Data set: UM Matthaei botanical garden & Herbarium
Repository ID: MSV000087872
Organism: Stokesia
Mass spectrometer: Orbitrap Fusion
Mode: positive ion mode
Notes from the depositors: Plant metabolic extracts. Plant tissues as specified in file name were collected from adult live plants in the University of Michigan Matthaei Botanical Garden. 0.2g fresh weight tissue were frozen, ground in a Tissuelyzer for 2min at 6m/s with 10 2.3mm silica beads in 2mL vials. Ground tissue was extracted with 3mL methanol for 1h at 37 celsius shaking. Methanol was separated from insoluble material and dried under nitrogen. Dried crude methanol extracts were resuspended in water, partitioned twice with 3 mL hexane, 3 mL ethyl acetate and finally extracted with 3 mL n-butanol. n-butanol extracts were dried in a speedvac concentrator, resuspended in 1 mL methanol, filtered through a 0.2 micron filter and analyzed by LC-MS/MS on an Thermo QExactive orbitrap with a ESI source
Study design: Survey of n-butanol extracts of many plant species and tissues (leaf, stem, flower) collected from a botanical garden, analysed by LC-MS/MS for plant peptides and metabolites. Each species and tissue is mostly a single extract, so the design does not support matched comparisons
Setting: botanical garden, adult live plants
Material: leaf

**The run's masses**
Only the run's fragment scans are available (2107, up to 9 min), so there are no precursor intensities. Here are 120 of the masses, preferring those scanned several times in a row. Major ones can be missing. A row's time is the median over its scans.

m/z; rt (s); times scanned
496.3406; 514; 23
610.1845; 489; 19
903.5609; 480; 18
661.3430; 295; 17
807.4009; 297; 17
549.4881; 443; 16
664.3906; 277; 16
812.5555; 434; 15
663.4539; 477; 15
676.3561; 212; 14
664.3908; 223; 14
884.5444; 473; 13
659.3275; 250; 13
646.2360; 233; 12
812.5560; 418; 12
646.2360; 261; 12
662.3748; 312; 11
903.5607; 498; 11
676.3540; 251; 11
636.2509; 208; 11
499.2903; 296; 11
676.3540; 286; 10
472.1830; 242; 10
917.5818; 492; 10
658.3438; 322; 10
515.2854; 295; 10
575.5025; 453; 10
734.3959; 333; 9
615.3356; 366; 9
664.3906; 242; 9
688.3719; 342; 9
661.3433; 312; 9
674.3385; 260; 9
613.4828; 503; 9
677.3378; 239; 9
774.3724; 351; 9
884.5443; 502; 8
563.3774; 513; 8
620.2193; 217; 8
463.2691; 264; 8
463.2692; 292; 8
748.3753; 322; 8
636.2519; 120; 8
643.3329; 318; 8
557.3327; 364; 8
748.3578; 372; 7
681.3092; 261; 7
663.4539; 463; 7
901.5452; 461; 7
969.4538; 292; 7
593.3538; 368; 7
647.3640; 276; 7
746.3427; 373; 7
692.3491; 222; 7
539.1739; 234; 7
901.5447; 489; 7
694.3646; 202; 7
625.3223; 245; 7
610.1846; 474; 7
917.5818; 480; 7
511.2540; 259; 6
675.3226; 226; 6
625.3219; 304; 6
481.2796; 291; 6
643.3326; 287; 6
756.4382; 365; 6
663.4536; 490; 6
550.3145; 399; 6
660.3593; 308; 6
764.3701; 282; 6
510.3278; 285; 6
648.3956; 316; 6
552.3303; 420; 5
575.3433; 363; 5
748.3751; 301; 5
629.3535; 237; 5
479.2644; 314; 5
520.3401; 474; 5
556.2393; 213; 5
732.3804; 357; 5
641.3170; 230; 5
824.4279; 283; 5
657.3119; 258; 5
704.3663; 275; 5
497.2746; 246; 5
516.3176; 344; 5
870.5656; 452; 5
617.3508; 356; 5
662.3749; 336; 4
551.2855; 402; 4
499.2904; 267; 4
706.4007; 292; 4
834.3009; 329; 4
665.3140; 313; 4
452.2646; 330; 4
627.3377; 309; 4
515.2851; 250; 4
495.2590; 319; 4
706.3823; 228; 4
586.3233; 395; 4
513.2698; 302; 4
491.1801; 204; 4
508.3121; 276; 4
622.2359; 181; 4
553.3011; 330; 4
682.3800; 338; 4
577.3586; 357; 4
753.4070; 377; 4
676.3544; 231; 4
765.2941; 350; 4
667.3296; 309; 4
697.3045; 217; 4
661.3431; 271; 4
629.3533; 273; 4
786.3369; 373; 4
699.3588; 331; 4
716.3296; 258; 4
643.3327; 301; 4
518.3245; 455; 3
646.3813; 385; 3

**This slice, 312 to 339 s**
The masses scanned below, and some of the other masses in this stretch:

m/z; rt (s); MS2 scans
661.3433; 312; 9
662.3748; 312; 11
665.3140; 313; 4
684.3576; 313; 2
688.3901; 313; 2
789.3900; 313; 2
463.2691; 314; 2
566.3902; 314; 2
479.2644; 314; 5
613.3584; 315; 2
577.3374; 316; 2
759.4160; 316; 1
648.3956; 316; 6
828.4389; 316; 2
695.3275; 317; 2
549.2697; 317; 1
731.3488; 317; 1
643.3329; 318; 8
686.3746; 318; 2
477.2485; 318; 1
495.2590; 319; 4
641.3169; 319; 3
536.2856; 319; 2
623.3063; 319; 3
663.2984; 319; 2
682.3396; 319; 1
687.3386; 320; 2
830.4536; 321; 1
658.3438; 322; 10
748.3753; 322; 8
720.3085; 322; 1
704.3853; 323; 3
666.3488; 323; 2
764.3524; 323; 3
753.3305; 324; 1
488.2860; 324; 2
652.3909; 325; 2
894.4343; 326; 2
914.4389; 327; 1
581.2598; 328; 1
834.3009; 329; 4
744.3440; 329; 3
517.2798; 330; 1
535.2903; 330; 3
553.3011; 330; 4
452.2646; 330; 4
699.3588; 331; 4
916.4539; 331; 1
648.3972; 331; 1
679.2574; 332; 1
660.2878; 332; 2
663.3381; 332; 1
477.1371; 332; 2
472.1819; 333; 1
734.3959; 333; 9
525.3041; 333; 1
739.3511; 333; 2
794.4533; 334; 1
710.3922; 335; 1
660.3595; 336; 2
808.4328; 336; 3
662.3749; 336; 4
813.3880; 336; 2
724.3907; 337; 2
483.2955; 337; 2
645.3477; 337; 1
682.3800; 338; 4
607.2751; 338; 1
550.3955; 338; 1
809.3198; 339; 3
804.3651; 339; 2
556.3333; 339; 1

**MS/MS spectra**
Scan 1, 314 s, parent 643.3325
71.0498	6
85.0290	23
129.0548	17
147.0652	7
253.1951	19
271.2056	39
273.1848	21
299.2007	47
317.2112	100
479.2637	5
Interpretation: Likely formula C32H50O13 ([M+H]+, ion C32H51O13+). Likely class: Prenol lipids.
Peak assignments: 71.0498 C4H7O+; 85.0290 C4H5O2+; 129.0548 C6H9O3+; 147.0652 C6H11O4+; 253.1951 C19H25+; 271.2056 C19H27O+; 273.1848 C18H25O2+; 299.2007 C20H27O2+; 317.2112 C20H29O3+; 479.2637 C26H39O8+

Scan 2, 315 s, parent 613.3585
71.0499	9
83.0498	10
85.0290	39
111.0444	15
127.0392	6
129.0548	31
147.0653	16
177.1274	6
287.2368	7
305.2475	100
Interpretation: Composition C32H53O11+; not identified further. Likely class: Prenol lipids.
Peak assignments: 71.0499 C4H7O+; 83.0498 C5H7O+; 85.0290 C4H5O2+; 111.0444 C6H7O2+; 127.0392 C6H7O3+; 129.0548 C6H9O3+; 147.0653 C6H11O4+; 177.1274 C12H17O+; 287.2368 C20H31O+; 305.2475 C20H33O2+

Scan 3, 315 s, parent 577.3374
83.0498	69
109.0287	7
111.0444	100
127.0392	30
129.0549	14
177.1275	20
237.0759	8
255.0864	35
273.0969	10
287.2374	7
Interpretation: Composition C32H49O9+; not identified further.
Peak assignments: 83.0498 C5H7O+; 109.0287 C6H5O2+; 111.0444 C6H7O2+; 127.0392 C6H7O3+; 129.0549 C6H9O3+; 177.1275 C12H17O+; 237.0759 C12H13O5+; 255.0864 C12H15O6+; 273.0969 C12H17O7+; 287.2374 C20H31O+

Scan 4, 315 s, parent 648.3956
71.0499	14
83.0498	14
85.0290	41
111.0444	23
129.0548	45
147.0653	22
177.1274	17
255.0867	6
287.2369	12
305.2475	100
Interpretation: Tentatively CC1OC(OC2C(OCC3(C)CCCC4(C)C3CCC35CC(CCC34)C(O)(CO)C5)OC(CO)C(O)C2O)C(O)C(O)C1O or a related isomer (C32H54O12, [M+NH4]+).
Structure candidates for C32H54O12 [M+NH4]+, most likely first: CC1OC(OC2C(OCC3(C)CCCC4(C)C3CCC35CC(CCC34)C(O)(CO)C5)OC(CO)C(O)C2O)C(O)C(O)C1O: 22%; none of these: 78%
Peak assignments: 71.0499 C4H7O+; 83.0498 C5H7O+; 85.0290 C4H5O2+; 111.0444 C6H7O2+; 129.0548 C6H9O3+; 147.0653 C6H11O4+; 177.1274 C12H17O+; 255.0867 C12H15O6+; 287.2369 C20H31O+; 305.2475 C20H33O2+

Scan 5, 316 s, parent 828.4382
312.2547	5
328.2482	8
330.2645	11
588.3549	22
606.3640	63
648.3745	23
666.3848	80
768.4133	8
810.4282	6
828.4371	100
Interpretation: Precursor loses C6H10O5 to 666.3848, C6H12O6 to 648.3745.

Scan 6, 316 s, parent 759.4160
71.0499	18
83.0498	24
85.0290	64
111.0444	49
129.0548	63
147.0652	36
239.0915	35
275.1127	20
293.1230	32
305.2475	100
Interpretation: Likely formula C38H62O15 ([M+H]+, ion C38H63O15+). Likely class: Prenol lipids.
Structure candidates for C38H62O15 [M+H]+, most likely first: C=CC1(C)C=C2C(OC3OC(C)C(O)C(O)C3O)CC3C(C)(C)C(OC4OC(C)C(O)C(O)C4OC4OC(CO)C(O)C(O)C4O)CCC3(C)C2CC1: 20%; C=C1CC23CCC4C(C)(C)CCCC4(C)C2CCC1(OC1OC(CO)C(O)C(OC2OC(CO)CC(O)C2O)C1OC1OC(CO)C(O)C(O)C1O)C3: 3%; none of these: 77%
Peak assignments: 71.0499 C4H7O+; 83.0498 C5H7O+; 85.0290 C4H5O2+; 111.0444 C6H7O2+; 129.0548 C6H9O3+; 147.0652 C6H11O4+; 239.0915 C12H15O5+; 275.1127 C12H19O7+; 293.1230 C12H21O8+; 305.2475 C20H33O2+

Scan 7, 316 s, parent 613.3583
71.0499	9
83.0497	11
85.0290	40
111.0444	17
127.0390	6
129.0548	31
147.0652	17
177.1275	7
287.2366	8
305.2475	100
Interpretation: Appears at about the same time as scan 4, and together they fit one molecule, C32H54O12, as [M+NH4]+ there and [M+H-H2O]+ here. That would make the ion C32H53O11+.
Peak assignments: 71.0499 C4H7O+; 83.0497 C5H7O+; 85.0290 C4H5O2+; 111.0444 C6H7O2+; 127.0390 C6H7O3+; 129.0548 C6H9O3+; 147.0652 C6H11O4+; 177.1275 C12H17O+; 287.2366 C20H31O+; 305.2475 C20H33O2+

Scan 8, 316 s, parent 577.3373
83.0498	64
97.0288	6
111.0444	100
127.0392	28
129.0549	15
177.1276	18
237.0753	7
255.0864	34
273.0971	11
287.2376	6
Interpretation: Composition C32H49O9+; not identified further.
Peak assignments: 83.0498 C5H7O+; 97.0288 C5H5O2+; 111.0444 C6H7O2+; 127.0392 C6H7O3+; 129.0549 C6H9O3+; 177.1276 C12H17O+; 237.0753 C12H13O5+; 255.0864 C12H15O6+; 273.0971 C12H17O7+; 287.2376 C20H31O+

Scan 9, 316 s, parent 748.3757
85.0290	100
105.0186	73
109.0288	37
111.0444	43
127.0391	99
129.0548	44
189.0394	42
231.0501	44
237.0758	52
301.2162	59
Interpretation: Likely formula C35H54O16 ([M+NH4]+, ion C35H58NO16+). Likely class: Prenol lipids.
Peak assignments: 85.0290 C4H5O2+; 105.0186 C3H5O4+; 109.0288 C6H5O2+; 111.0444 C6H7O2+; 127.0391 C6H7O3+; 129.0548 C6H9O3+; 189.0394 C7H9O6+; 231.0501 C9H11O7+; 237.0758 C12H13O5+; 301.2162 C20H29O2+

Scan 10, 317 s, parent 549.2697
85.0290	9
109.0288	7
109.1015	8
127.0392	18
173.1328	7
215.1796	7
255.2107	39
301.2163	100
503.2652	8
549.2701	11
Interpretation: Composition C29H41O10+; not identified further.
Peak assignments: 85.0290 C4H5O2+; 109.0288 C6H5O2+; 109.1015 C8H13+; 127.0392 C6H7O3+; 173.1328 C13H17+; 215.1796 C16H23+; 255.2107 C19H27+; 301.2163 C20H29O2+; 503.2652 C28H39O8+ (loss of CH2O2); 549.2701 C29H41O10+ (precursor)

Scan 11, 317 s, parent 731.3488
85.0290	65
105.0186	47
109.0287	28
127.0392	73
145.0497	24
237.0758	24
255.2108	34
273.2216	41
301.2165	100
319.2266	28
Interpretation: Comes out with scan 9, and the two masses fit one molecule, C35H54O16, as [M+NH4]+ there and [M+H]+ here. That would make the ion C35H55O16+.
Peak assignments: 85.0290 C4H5O2+; 105.0186 C3H5O4+; 109.0287 C6H5O2+; 127.0392 C6H7O3+; 145.0497 C6H9O4+; 237.0758 C12H13O5+; 255.2108 C19H27+; 273.2216 C19H29O+; 301.2165 C20H29O2+; 319.2266 C20H31O3+

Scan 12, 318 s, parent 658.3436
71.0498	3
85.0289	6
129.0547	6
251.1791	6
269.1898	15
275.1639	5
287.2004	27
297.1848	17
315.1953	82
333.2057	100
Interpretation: Likely formula C32H48O13 ([M+NH4]+, ion C32H52NO13+).
Peak assignments: 85.0289 C4H5O2+; 129.0547 C6H9O3+; 251.1791 C19H23+; 269.1898 C19H25O+; 275.1639 C17H23O3+; 287.2004 C19H27O2+; 297.1848 C20H25O2+; 315.1953 C20H27O3+; 333.2057 C20H29O4+

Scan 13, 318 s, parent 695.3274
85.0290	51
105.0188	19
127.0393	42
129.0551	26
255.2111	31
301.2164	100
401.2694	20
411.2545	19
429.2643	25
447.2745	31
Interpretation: Composition C35H51O14+; not identified further.
Peak assignments: 85.0290 C4H5O2+; 105.0188 C3H5O4+; 127.0393 C6H7O3+; 129.0551 C6H9O3+; 255.2111 C19H27+; 301.2164 C20H29O2+; 401.2694 C25H37O4+; 411.2545 C26H35O4+; 429.2643 C26H37O5+; 447.2745 C26H39O6+

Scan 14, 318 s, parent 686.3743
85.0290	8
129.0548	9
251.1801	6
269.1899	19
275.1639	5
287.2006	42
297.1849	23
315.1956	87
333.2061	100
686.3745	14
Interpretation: Likely formula C34H52O13 ([M+NH4]+, ion C34H56NO13+).
Peak assignments: 85.0290 C4H5O2+; 129.0548 C6H9O3+; 251.1801 C19H23+; 269.1899 C19H25O+; 275.1639 C17H23O3+; 287.2006 C19H27O2+; 297.1849 C20H25O2+; 315.1956 C20H27O3+; 333.2061 C20H29O4+; 686.3745 C34H56NO13+ (precursor)

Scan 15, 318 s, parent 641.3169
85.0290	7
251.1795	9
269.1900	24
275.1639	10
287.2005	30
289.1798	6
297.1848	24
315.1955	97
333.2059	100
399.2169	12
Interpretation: Appears at about the same time as scan 12, and together they fit one molecule, C32H48O13, as [M+NH4]+ there and [M+H]+ here. So this ion is probably C32H49O13+.
Peak assignments: 85.0290 C4H5O2+; 251.1795 C19H23+; 269.1900 C19H25O+; 275.1639 C17H23O3+; 287.2005 C19H27O2+; 289.1798 C18H25O3+; 297.1848 C20H25O2+; 315.1955 C20H27O3+; 333.2059 C20H29O4+; 399.2169 C24H31O5+

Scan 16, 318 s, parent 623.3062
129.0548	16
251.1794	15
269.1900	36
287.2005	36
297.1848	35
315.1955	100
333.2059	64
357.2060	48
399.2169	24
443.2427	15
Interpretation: Composition C32H47O12+; not identified further. Likely class: Prenol lipids.
Peak assignments: 129.0548 C6H9O3+; 251.1794 C19H23+; 269.1900 C19H25O+; 287.2005 C19H27O2+; 297.1848 C20H25O2+; 315.1955 C20H27O3+; 333.2059 C20H29O4+; 357.2060 C22H29O4+; 399.2169 C24H31O5+; 443.2427 C26H35O6+

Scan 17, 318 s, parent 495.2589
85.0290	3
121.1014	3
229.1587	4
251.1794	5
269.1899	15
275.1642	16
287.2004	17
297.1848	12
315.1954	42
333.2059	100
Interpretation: Likely formula C26H38O9 ([M+H]+, ion C26H39O9+).
Structure candidates for C26H38O9 [M+H]+, most likely first: C=C1C(=O)C23CCC4C(C)(C(=O)OC5OC(CO)C(O)C(O)C5O)CCCC4(C)C2(O)CCC1C3: 10%; none of these: 90%
Peak assignments: 229.1587 C16H21O+; 251.1794 C19H23+; 269.1899 C19H25O+; 275.1642 C17H23O3+; 287.2004 C19H27O2+; 297.1848 C20H25O2+; 315.1954 C20H27O3+; 333.2059 C20H29O4+

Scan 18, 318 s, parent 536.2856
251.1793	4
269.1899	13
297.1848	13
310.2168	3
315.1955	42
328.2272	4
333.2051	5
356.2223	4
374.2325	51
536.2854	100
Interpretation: Tentative composition C28H42NO9+.
Peak assignments: 251.1793 C19H23+; 269.1899 C19H25O+; 297.1848 C20H25O2+; 310.2168 C21H28NO+; 315.1955 C20H27O3+; 328.2272 C21H30NO2+; 333.2051 C20H29O4+; 356.2223 C22H30NO3+; 374.2325 C22H32NO4+; 536.2854 C28H42NO9+ (precursor)

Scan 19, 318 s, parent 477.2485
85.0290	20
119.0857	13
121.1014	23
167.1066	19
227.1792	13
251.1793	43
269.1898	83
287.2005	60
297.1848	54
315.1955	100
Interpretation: Elutes with scan 17, and together they fit one molecule, C26H38O9, as [M+H]+ there and [M+H-H2O]+ here. That would make the ion C26H37O8+.
Peak assignments: 85.0290 C4H5O2+; 119.0857 C9H11+; 121.1014 C9H13+; 167.1066 C10H15O2+; 227.1792 C17H23+; 251.1793 C19H23+; 269.1898 C19H25O+; 287.2005 C19H27O2+; 297.1848 C20H25O2+; 315.1955 C20H27O3+

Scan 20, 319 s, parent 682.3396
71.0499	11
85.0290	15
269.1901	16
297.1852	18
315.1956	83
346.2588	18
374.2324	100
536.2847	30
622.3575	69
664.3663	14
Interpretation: Precursor loses C6H10O4 to 536.2847. Small ions: 85.0290 C4H5O2+, 71.0499 C4H7O+.

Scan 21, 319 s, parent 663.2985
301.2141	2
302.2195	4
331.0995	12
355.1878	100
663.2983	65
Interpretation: Appears at about the same time as scan 12, and the two masses fit one molecule, C32H48O13, as [M+NH4]+ there and [M+Na]+ here. The ion is then C32H48NaO13+.
Peak assignments: 331.0995 C12H20NaO9+; 355.1878 C20H28NaO4+; 663.2983 C32H48NaO13+ (precursor)

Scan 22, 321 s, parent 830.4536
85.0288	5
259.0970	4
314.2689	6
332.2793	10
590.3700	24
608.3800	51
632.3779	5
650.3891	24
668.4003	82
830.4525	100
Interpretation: Precursor loses C6H10O5 to 668.4003, C6H12O6 to 650.3891. Small ions: 85.0288 C4H5O2+.

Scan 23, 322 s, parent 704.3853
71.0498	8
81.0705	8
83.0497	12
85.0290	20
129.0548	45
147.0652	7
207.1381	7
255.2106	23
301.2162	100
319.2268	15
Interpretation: Likely formula C34H54O14 ([M+NH4]+, ion C34H58NO14+).
Peak assignments: 71.0498 C4H7O+; 81.0705 C6H9+; 83.0497 C5H7O+; 85.0290 C4H5O2+; 129.0548 C6H9O3+; 147.0652 C6H11O4+; 207.1381 C13H19O2+; 255.2106 C19H27+; 301.2162 C20H29O2+; 319.2268 C20H31O3+

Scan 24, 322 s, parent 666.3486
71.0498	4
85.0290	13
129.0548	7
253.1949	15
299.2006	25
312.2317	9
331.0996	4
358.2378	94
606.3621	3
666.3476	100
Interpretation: Candidate ion formulas, none certain: C34H52NO12+, score 0.54. Under C34H52NO12+: fragment formulas: 358.2378 C22H32NO3+, 312.2317 C21H30NO+, 299.2006 C20H27O2+, 253.1949 C19H25+, 129.0548 C6H9O3+, 85.0290 C4H5O2+, 71.0498 C4H7O+.

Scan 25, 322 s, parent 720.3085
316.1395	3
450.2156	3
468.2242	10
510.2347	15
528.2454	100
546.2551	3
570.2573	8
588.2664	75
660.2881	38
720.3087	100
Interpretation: Precursor loses C2H4O2 to 660.2881, C5H8O4 to 588.2664.

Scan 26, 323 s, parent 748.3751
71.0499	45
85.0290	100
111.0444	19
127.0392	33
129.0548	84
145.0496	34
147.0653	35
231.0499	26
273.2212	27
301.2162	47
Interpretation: Likely formula C35H54O16 ([M+NH4]+, ion C35H58NO16+).
Peak assignments: 71.0499 C4H7O+; 85.0290 C4H5O2+; 111.0444 C6H7O2+; 127.0392 C6H7O3+; 129.0548 C6H9O3+; 145.0496 C6H9O4+; 147.0653 C6H11O4+; 231.0499 C9H11O7+; 273.2212 C19H29O+; 301.2162 C20H29O2+

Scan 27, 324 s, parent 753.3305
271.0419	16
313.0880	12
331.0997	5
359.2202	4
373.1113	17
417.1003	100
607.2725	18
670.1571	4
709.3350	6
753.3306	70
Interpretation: Appears at about the same time as scan 9, and the two masses fit one molecule, C35H54O16, as [M+NH4]+ there and [M+Na]+ here. That would make the ion C35H54NaO16+.
Peak assignments: 271.0419 C9H12NaO8+; 331.0997 C12H20NaO9+; 373.1113 C14H22NaO10+; 417.1003 C15H22NaO12+; 607.2725 C29H44NaO12+; 753.3306 C35H54NaO16+ (precursor)

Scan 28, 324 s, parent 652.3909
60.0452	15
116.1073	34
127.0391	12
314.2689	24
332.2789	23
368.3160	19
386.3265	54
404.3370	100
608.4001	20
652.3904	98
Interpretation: Precursor loses CO2 to 608.4001. Candidate ion formulas, none certain: C31H58NO13+, score 0.83. Under C31H58NO13+: assigned ions: 608.4001 C30H58NO11+, 404.3370 C22H46NO5+, 386.3265 C22H44NO4+, 368.3160 C22H42NO3+, 332.2789 C18H38NO4+, 314.2689 C18H36NO3+, 127.0391 C6H7O3+, 116.1073 C6H14NO+, 60.0452 C2H6NO+.

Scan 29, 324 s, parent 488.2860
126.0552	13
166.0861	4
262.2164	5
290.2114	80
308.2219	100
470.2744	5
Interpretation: Composition C24H42NO9+; not identified further.
Peak assignments: 126.0552 C6H8NO2+; 262.2164 C17H28NO+; 290.2114 C18H28NO2+; 308.2219 C18H30NO3+; 470.2744 C24H40NO8+ (loss of H2O)

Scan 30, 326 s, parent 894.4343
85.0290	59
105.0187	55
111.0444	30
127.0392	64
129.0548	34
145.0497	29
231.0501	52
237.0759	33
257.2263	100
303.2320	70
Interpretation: Likely formula C41H64O20 ([M+NH4]+, ion C41H68NO20+).
Peak assignments: 85.0290 C4H5O2+; 105.0187 C3H5O4+; 111.0444 C6H7O2+; 127.0392 C6H7O3+; 129.0548 C6H9O3+; 145.0497 C6H9O4+; 231.0501 C9H11O7+; 237.0759 C12H13O5+; 257.2263 C19H29+; 303.2320 C20H31O2+

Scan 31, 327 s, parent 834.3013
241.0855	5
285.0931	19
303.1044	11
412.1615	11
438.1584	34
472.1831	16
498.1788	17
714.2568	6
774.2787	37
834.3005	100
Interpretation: Tentative composition C42H50NaO16+. The selected precursor is its M+1 isotope peak.

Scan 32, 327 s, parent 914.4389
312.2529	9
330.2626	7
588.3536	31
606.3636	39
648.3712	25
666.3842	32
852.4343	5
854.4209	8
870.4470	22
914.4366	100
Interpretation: Precursor loses CO2 to 870.4470, C2H4O2 to 854.4209.

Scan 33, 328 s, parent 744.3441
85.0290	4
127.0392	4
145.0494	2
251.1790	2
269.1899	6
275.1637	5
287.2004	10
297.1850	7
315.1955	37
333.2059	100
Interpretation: Likely formula C35H50O16 ([M+NH4]+, ion C35H54NO16+). Likely class: Prenol lipids.
Peak assignments: 85.0290 C4H5O2+; 127.0392 C6H7O3+; 269.1899 C19H25O+; 275.1637 C17H23O3+; 287.2004 C19H27O2+; 297.1850 C20H25O2+; 315.1955 C20H27O3+; 333.2059 C20H29O4+

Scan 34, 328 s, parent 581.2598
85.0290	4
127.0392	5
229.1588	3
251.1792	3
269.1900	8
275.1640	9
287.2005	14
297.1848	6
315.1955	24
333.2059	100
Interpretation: Likely formula C29H40O12 ([M+H]+, ion C29H41O12+).
Peak assignments: 127.0392 C6H7O3+; 269.1900 C19H25O+; 275.1640 C17H23O3+; 287.2005 C19H27O2+; 297.1848 C20H25O2+; 315.1955 C20H27O3+; 333.2059 C20H29O4+

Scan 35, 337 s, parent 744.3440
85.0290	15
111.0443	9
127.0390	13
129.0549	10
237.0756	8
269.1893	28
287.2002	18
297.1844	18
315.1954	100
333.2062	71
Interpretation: Likely formula C35H50O16 ([M+NH4]+, ion C35H54NO16+).
Peak assignments: 85.0290 C4H5O2+; 111.0443 C6H7O2+; 127.0390 C6H7O3+; 129.0549 C6H9O3+; 237.0756 C12H13O5+; 269.1893 C19H25O+; 287.2002 C19H27O2+; 297.1844 C20H25O2+; 315.1954 C20H27O3+; 333.2062 C20H29O4+

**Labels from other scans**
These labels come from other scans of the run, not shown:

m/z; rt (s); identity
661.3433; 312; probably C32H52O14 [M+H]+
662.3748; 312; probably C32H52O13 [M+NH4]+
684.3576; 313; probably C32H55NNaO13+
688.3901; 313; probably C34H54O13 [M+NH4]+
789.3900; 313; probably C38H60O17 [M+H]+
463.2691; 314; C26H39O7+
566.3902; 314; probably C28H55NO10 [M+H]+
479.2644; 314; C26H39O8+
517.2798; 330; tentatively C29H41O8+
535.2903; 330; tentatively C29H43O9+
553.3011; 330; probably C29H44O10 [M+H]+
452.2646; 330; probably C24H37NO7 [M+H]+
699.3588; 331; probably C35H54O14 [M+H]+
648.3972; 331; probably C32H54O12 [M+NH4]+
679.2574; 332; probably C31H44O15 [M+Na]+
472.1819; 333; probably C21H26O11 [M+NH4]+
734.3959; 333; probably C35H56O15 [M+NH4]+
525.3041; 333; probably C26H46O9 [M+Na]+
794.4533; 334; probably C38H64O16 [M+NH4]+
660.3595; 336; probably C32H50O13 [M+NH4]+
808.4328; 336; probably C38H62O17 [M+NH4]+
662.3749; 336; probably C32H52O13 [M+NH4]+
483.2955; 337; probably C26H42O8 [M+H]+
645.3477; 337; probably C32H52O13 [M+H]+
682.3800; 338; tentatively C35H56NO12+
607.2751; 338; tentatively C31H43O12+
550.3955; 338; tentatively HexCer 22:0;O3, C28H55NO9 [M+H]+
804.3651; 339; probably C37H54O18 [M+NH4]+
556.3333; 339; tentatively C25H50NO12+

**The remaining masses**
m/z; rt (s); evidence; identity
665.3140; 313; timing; probably [M+Na]+ of the molecule that gives 643.3329 (C32H50O13)
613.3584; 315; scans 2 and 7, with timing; probably [M+H-H2O]+ of the molecule that gives 648.3956 (C32H54O12)
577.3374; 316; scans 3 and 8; C32H49O9+
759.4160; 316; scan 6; probably C38H62O15 [M+H]+
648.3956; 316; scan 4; tentatively CC1OC(OC2C(OCC3(C)CCCC4(C)C3CCC35CC(CCC34)C(O)(CO)C5)OC(CO)C(O)C2O)C(O)C(O)C1O or an isomer, C32H54O12 [M+NH4]+
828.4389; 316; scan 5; not assigned
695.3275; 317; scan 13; C35H51O14+
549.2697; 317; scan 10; C29H41O10+
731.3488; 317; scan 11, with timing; probably [M+H]+ of the molecule that gives 748.3753 (C35H54O16)
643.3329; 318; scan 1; probably C32H50O13 [M+H]+
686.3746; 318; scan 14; probably C34H52O13 [M+NH4]+
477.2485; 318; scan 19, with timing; probably [M+H-H2O]+ of the molecule that gives 495.2590 (C26H38O9)
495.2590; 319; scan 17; probably C26H38O9 [M+H]+
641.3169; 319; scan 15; probably C32H48O13 [M+H]+
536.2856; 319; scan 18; tentatively C28H42NO9+
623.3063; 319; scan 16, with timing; probably [M+H-H2O]+ of the molecule that gives 641.3169 (C32H48O13)
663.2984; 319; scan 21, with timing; probably [M+Na]+ of the molecule that gives 641.3169 (C32H48O13)
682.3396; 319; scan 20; not assigned
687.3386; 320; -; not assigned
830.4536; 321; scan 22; not assigned
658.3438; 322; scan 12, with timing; probably [M+NH4]+ of the molecule that gives 641.3169 (C32H48O13)
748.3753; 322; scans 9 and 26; probably C35H54O16 [M+NH4]+
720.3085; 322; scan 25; not assigned
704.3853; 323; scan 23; probably C34H54O14 [M+NH4]+
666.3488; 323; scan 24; not assigned
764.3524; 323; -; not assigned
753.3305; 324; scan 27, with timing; probably [M+Na]+ of the molecule that gives 748.3753 (C35H54O16)
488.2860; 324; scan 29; C24H42NO9+
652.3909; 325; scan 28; not assigned
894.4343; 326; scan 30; probably C41H64O20 [M+NH4]+
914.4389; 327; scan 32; not assigned
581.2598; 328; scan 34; probably C29H40O12 [M+H]+
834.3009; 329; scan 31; perhaps an isotope peak of C42H50NaO16+
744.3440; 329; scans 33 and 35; probably C35H50O16 [M+NH4]+
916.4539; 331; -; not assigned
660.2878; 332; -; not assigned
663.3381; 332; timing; probably [M+H-2H2O]+ of the molecule that gives 699.3588 (C35H54O14)
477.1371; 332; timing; probably [M+Na]+ of the molecule that gives 472.1819 (C21H26O11)
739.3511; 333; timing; probably [M+Na]+ of the molecule that gives 734.3959 (C35H56O15)
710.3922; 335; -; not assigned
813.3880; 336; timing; probably [M+Na]+ of the molecule that gives 808.4328 (C38H62O17)
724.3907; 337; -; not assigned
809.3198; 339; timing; probably [M+Na]+ of the molecule that gives 804.3651 (C37H54O18)

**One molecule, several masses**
- At 316 s, 2 masses probably come from one molecule, tentatively CC1OC(OC2C(OCC3(C)CCCC4(C)C3CCC35CC(CCC34)C(O)(CO)C5)OC(CO)C(O)C2O)C(O)C(O)C1O or an isomer (C32H54O12): 648.3956 [M+NH4]+ and 613.3584 [M+H-H2O]+.
- At 318 s, 2 masses probably come from one molecule, C32H50O13: 643.3329 [M+H]+ and 665.3140 [M+Na]+.
- At 319 s, 2 masses probably come from one molecule, C26H38O9: 495.2590 [M+H]+ and 477.2485 [M+H-H2O]+.
- At 319 s, 4 masses probably come from one molecule, C32H48O13: 641.3169 [M+H]+, 663.2984 [M+Na]+, 658.3438 [M+NH4]+ and 623.3063 [M+H-H2O]+.
- At 322 s, 3 masses probably come from one molecule, C35H54O16: 748.3753 [M+NH4]+, 731.3488 [M+H]+ and 753.3305 [M+Na]+.
- At 331 s, 2 masses probably come from one molecule, C35H54O14: 699.3588 [M+H]+ and 663.3381 [M+H-2H2O]+.
- At 333 s, 2 masses probably come from one molecule, C21H26O11: 472.1819 [M+NH4]+ and 477.1371 [M+Na]+.
- At 333 s, 2 masses probably come from one molecule, C35H56O15: 734.3959 [M+NH4]+ and 739.3511 [M+Na]+.
- At 336 s, 2 masses probably come from one molecule, C38H62O17: 808.4328 [M+NH4]+ and 813.3880 [M+Na]+.
- At 339 s, 2 masses probably come from one molecule, C37H54O18: 804.3651 [M+NH4]+ and 809.3198 [M+Na]+.